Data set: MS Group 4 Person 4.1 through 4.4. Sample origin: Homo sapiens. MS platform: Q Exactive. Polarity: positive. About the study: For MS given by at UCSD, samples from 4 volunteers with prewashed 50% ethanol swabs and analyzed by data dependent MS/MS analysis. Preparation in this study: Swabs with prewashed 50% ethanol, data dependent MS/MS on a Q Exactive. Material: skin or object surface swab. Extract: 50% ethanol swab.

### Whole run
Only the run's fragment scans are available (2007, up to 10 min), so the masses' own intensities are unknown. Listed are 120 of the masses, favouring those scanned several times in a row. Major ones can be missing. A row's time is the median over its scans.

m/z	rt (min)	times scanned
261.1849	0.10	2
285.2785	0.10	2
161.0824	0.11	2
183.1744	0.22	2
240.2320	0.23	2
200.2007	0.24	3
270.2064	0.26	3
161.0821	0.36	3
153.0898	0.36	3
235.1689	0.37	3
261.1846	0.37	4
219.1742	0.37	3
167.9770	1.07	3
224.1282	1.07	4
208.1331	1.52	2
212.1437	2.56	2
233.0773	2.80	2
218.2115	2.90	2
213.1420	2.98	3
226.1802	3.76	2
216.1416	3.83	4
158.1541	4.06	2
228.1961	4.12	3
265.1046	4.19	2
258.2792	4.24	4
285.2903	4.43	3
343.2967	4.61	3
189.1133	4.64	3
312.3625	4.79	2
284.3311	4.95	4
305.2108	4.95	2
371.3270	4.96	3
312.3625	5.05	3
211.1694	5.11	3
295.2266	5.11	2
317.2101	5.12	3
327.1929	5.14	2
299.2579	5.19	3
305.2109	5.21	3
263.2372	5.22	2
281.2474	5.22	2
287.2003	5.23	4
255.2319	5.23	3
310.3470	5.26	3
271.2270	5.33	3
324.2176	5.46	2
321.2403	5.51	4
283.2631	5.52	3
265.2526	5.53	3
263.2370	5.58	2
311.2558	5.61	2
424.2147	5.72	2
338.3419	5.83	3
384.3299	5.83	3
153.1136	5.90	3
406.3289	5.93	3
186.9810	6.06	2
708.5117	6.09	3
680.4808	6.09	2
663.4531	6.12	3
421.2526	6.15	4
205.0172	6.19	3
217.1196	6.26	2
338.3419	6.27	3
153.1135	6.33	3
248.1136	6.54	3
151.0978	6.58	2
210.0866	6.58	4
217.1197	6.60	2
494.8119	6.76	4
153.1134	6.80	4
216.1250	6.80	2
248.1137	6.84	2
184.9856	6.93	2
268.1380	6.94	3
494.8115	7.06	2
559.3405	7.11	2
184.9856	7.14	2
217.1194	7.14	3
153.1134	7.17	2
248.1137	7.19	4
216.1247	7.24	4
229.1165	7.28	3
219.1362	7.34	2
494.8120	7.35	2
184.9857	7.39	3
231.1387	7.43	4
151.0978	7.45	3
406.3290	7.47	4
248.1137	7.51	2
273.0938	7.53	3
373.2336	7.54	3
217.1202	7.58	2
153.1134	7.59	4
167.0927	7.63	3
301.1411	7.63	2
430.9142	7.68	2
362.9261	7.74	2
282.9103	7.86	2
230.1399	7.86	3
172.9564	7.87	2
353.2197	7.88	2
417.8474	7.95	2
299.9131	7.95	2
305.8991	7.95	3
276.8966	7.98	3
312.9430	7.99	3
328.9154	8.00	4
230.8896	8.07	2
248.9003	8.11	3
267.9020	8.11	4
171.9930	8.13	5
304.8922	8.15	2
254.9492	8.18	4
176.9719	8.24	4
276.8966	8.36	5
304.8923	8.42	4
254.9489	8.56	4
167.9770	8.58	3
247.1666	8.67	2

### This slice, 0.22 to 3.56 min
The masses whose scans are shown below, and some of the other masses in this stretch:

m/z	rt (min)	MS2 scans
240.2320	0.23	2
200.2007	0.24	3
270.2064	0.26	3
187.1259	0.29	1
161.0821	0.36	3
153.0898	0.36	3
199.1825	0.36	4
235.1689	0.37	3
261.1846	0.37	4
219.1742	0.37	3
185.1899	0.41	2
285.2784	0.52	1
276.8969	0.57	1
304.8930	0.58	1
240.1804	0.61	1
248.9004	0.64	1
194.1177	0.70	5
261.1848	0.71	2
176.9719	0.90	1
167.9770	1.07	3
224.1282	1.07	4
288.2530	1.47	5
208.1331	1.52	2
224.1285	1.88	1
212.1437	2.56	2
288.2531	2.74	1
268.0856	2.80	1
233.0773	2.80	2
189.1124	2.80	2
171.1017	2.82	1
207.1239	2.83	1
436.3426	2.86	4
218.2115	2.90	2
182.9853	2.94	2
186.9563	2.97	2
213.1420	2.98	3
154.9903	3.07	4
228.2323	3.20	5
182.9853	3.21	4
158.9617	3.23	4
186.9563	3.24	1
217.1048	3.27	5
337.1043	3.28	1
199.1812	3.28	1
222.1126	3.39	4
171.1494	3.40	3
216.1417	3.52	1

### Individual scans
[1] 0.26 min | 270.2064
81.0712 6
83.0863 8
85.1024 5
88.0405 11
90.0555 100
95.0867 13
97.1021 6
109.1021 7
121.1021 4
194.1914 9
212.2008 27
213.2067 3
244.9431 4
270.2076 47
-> Composition C15H28NO3+; not identified further. Confidence 0.98.
Peak assignments: 83.0863: C6H11+; 85.1024: C6H13+; 88.0405: C3H6NO2+; 90.0555: C3H8NO2+; 95.0867: C7H11+; 97.1021: C7H13+; 109.1021: C8H13+; 194.1914: C13H24N+ (C2H4O3 lost); 212.2008: C13H26NO+ (C2H2O2 lost); 270.2076: C15H28NO3+ (precursor)

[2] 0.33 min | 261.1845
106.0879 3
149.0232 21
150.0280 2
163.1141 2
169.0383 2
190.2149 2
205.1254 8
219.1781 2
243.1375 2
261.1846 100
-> Best ion formula, uncertain: C17H25O2+. The call may need more than this one scan.

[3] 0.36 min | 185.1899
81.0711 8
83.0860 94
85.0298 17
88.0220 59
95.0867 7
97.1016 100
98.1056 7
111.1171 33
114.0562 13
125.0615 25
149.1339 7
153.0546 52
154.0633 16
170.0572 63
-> Ion C12H25O+, likely [M+H]+ of C12H24O; structure open.

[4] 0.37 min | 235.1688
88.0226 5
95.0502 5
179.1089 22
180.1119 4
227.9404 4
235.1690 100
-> Ion C15H23O2+, likely [M+H]+ of C15H22O2; structure open.

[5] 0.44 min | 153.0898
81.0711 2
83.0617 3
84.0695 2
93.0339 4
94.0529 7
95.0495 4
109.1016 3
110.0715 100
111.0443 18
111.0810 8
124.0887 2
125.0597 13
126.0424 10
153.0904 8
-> Ion C9H13O2+, likely [M+H]+ of C9H12O2; structure open.

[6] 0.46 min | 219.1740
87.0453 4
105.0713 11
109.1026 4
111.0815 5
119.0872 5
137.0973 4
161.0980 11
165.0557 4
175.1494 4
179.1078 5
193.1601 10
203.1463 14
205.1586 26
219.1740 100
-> Best ion formula, uncertain: C15H23O+.

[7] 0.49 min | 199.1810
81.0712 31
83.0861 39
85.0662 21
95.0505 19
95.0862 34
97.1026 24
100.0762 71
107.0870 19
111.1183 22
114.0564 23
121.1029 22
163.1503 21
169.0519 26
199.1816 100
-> Best ion formula, uncertain: C11H23N2O+. The call may need more than this one scan.

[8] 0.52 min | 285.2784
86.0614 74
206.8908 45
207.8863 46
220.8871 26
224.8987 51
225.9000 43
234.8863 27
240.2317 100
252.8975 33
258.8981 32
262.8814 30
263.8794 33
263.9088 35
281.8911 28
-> Best ion formula, uncertain: C18H37O2+. Much of the strong signal is not assigned to this ion.

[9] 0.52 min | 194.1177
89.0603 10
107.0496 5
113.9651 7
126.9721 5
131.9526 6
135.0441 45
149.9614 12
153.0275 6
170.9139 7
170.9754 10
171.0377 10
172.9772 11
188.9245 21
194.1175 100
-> Composition C11H16NO2+; not identified further.

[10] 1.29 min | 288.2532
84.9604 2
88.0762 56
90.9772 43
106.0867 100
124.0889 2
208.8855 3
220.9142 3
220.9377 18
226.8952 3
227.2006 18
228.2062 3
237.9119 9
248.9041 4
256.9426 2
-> Likely Lauryl diethanolamide, CCCCCCCCCCCC(=O)N(CCO)CCO or a close isomer (C16H33NO3, [M+H]+). Confidence 0.87. Likely class: Fatty Acyls.
Ranked candidates for C16H33NO3 [M+H]+: Lauryl diethanolamide, CCCCCCCCCCCC(=O)N(CCO)CCO 0.45; other 0.55
Peak assignments: 88.0762: C4H10NO+; 106.0867: C4H12NO2+; 227.2006: C14H27O2+ (C2H7NO lost)

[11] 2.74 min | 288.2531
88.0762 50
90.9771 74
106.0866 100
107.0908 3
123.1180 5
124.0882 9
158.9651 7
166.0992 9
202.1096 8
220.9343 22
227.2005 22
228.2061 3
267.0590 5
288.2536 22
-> Best ion formula, uncertain: C16H34NO3+. The call may need more than this one scan. Confidence 0.62.
Peak assignments: 88.0762: C4H10NO+; 106.0866: C4H12NO2+; 123.1180: C9H15+; 227.2005: C14H27O2+ (C2H7NO lost); 288.2536: C16H34NO3+ (precursor)

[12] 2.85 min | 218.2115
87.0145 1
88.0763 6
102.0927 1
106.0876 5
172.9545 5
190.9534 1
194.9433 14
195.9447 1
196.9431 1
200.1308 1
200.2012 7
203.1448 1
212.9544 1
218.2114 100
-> Composition C12H28NO2+; not identified further.

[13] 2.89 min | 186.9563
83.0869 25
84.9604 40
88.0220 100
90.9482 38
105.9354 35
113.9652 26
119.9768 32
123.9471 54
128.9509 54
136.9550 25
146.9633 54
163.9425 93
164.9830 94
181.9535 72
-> Reads as inorganic or metal-containing ion. Confidence 0.80.

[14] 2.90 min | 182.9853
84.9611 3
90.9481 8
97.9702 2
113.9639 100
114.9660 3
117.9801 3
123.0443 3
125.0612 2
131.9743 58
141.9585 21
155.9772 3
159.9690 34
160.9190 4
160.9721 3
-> Reads as inorganic or metal-containing ion. Confidence 0.80.

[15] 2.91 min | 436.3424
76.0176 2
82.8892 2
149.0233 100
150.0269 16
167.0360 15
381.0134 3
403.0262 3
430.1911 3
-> Best ion formula, uncertain: C26H46NO4+. A better scan would help confirm this. Confidence 0.70.
Peak assignments: 149.0233: C8H5O3+

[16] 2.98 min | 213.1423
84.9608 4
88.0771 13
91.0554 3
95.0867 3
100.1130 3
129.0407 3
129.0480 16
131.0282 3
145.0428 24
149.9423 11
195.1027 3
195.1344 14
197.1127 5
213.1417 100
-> Small ions: 100.1130 C6H14N+.

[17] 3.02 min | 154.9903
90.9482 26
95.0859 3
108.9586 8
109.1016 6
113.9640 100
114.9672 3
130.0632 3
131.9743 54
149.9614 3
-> Reads as inorganic or metal-containing ion. Confidence 0.80.

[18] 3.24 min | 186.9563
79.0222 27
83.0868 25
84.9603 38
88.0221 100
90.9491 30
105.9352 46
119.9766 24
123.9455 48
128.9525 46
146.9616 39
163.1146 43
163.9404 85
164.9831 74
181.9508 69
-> Reads as inorganic or metal-containing ion. Confidence 0.80.

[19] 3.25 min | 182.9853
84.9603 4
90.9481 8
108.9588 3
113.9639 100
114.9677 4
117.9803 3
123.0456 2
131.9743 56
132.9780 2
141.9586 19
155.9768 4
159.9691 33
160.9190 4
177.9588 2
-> Reads as inorganic or metal-containing ion. Confidence 0.80.

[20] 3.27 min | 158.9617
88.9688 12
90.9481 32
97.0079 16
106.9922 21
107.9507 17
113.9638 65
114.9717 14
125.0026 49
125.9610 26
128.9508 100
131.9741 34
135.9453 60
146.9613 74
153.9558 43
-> Reads as salt cluster ion. Confidence 0.80.

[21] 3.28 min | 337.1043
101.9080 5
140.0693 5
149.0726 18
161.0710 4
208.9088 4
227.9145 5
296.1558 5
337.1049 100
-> Composition C18H18NaO5+; not identified further. Another ion of the same compound would help confirm this.

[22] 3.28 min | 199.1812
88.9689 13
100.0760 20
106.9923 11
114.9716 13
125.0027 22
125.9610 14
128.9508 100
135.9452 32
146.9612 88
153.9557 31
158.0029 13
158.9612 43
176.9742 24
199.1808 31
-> Best ion formula, uncertain: C11H23N2O+. The call may need more than this one scan. Much of the strong signal is not assigned to this ion.

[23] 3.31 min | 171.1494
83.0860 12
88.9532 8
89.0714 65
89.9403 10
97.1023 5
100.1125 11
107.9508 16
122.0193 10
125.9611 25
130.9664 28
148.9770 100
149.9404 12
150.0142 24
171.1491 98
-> Best ion formula, uncertain: C9H19N2O+. The call may need more than this one scan. Much of the strong signal is not assigned to this ion.

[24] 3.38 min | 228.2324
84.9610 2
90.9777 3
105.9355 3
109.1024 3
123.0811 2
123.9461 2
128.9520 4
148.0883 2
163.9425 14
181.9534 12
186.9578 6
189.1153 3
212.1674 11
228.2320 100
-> Reads as inorganic or metal-containing ion. A better scan would help confirm this. Confidence 0.78.

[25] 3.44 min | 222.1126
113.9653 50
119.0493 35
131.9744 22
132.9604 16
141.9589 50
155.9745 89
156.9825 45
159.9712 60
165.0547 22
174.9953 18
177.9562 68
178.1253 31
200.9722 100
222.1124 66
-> Best ion formula, uncertain: C12H16NO3+. The call may need more than this one scan. Much of the strong signal is not assigned to this ion.

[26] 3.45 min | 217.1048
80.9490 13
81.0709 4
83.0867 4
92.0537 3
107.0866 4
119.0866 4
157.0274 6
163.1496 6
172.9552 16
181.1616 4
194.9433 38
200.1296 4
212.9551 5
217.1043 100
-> Reads as inorganic or metal-containing ion. A better scan would help confirm this. Confidence 0.78.

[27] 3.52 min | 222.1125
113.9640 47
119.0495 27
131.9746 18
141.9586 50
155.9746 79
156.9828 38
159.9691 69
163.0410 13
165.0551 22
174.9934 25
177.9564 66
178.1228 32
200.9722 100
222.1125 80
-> Best ion formula, uncertain: C12H16NO3+. The call may need more than this one scan. Much of the strong signal is not assigned to this ion.

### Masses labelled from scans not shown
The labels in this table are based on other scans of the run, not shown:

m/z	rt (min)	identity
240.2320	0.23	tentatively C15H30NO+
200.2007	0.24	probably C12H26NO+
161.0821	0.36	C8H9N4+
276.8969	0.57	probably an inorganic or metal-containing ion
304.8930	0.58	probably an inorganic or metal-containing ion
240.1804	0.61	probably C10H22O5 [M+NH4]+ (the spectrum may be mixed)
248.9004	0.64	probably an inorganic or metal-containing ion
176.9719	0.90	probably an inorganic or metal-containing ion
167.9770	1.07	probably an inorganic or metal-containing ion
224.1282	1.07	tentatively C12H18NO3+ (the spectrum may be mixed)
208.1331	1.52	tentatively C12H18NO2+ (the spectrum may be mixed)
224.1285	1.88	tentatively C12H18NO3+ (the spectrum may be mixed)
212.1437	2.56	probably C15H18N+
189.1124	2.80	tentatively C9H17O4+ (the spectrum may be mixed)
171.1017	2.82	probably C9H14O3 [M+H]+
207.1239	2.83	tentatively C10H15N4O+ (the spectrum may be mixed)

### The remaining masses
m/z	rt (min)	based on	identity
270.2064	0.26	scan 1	C15H28NO3+
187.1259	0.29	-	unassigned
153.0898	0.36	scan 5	probably C9H12O2 [M+H]+
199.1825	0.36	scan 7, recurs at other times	tentatively C11H23N2O+ (perhaps background, or a peak's tail)
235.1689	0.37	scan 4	probably C15H22O2 [M+H]+
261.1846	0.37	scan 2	tentatively C17H25O2+
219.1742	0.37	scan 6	tentatively C15H23O+
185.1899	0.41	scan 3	probably C12H24O [M+H]+
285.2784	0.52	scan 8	tentatively C18H37O2+ (the spectrum may be mixed)
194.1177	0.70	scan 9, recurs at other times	probably C11H16NO2+ (perhaps background, or a peak's tail)
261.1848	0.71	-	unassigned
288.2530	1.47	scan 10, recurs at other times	likely Lauryl diethanolamide or an isomer, C16H33NO3 [M+H]+, usually a lab contaminant (perhaps background, or a peak's tail)
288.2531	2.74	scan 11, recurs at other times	tentatively C16H34NO3+ (perhaps background, or a peak's tail)
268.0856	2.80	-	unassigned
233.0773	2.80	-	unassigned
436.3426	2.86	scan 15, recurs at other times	tentatively C26H46NO4+ (perhaps background, or a peak's tail)
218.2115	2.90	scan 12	probably C12H28NO2+
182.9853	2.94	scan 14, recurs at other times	probably an inorganic or metal-containing ion (perhaps background, or a peak's tail)
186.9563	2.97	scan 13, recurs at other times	probably an inorganic or metal-containing ion (perhaps background, or a peak's tail)
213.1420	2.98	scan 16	unassigned
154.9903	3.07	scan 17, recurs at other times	probably an inorganic or metal-containing ion (perhaps background, or a peak's tail)
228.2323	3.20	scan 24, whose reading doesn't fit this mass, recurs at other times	unassigned (perhaps background, or a peak's tail)
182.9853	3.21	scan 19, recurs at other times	probably an inorganic or metal-containing ion (perhaps background, or a peak's tail)
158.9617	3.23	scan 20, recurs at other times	probably a salt cluster ion (perhaps background, or a peak's tail)
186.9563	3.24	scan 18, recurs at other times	probably an inorganic or metal-containing ion (perhaps background, or a peak's tail)
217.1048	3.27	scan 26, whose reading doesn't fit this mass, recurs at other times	unassigned (perhaps background, or a peak's tail)
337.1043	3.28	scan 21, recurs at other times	probably C18H18NaO5+ (perhaps background, or a peak's tail)
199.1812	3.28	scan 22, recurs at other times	tentatively C11H23N2O+ (the spectrum may be mixed) (perhaps background, or a peak's tail)
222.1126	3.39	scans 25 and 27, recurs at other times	tentatively C12H16NO3+ (the spectrum may be mixed) (perhaps background, or a peak's tail)
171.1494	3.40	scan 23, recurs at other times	tentatively C9H19N2O+ (the spectrum may be mixed) (perhaps background, or a peak's tail)
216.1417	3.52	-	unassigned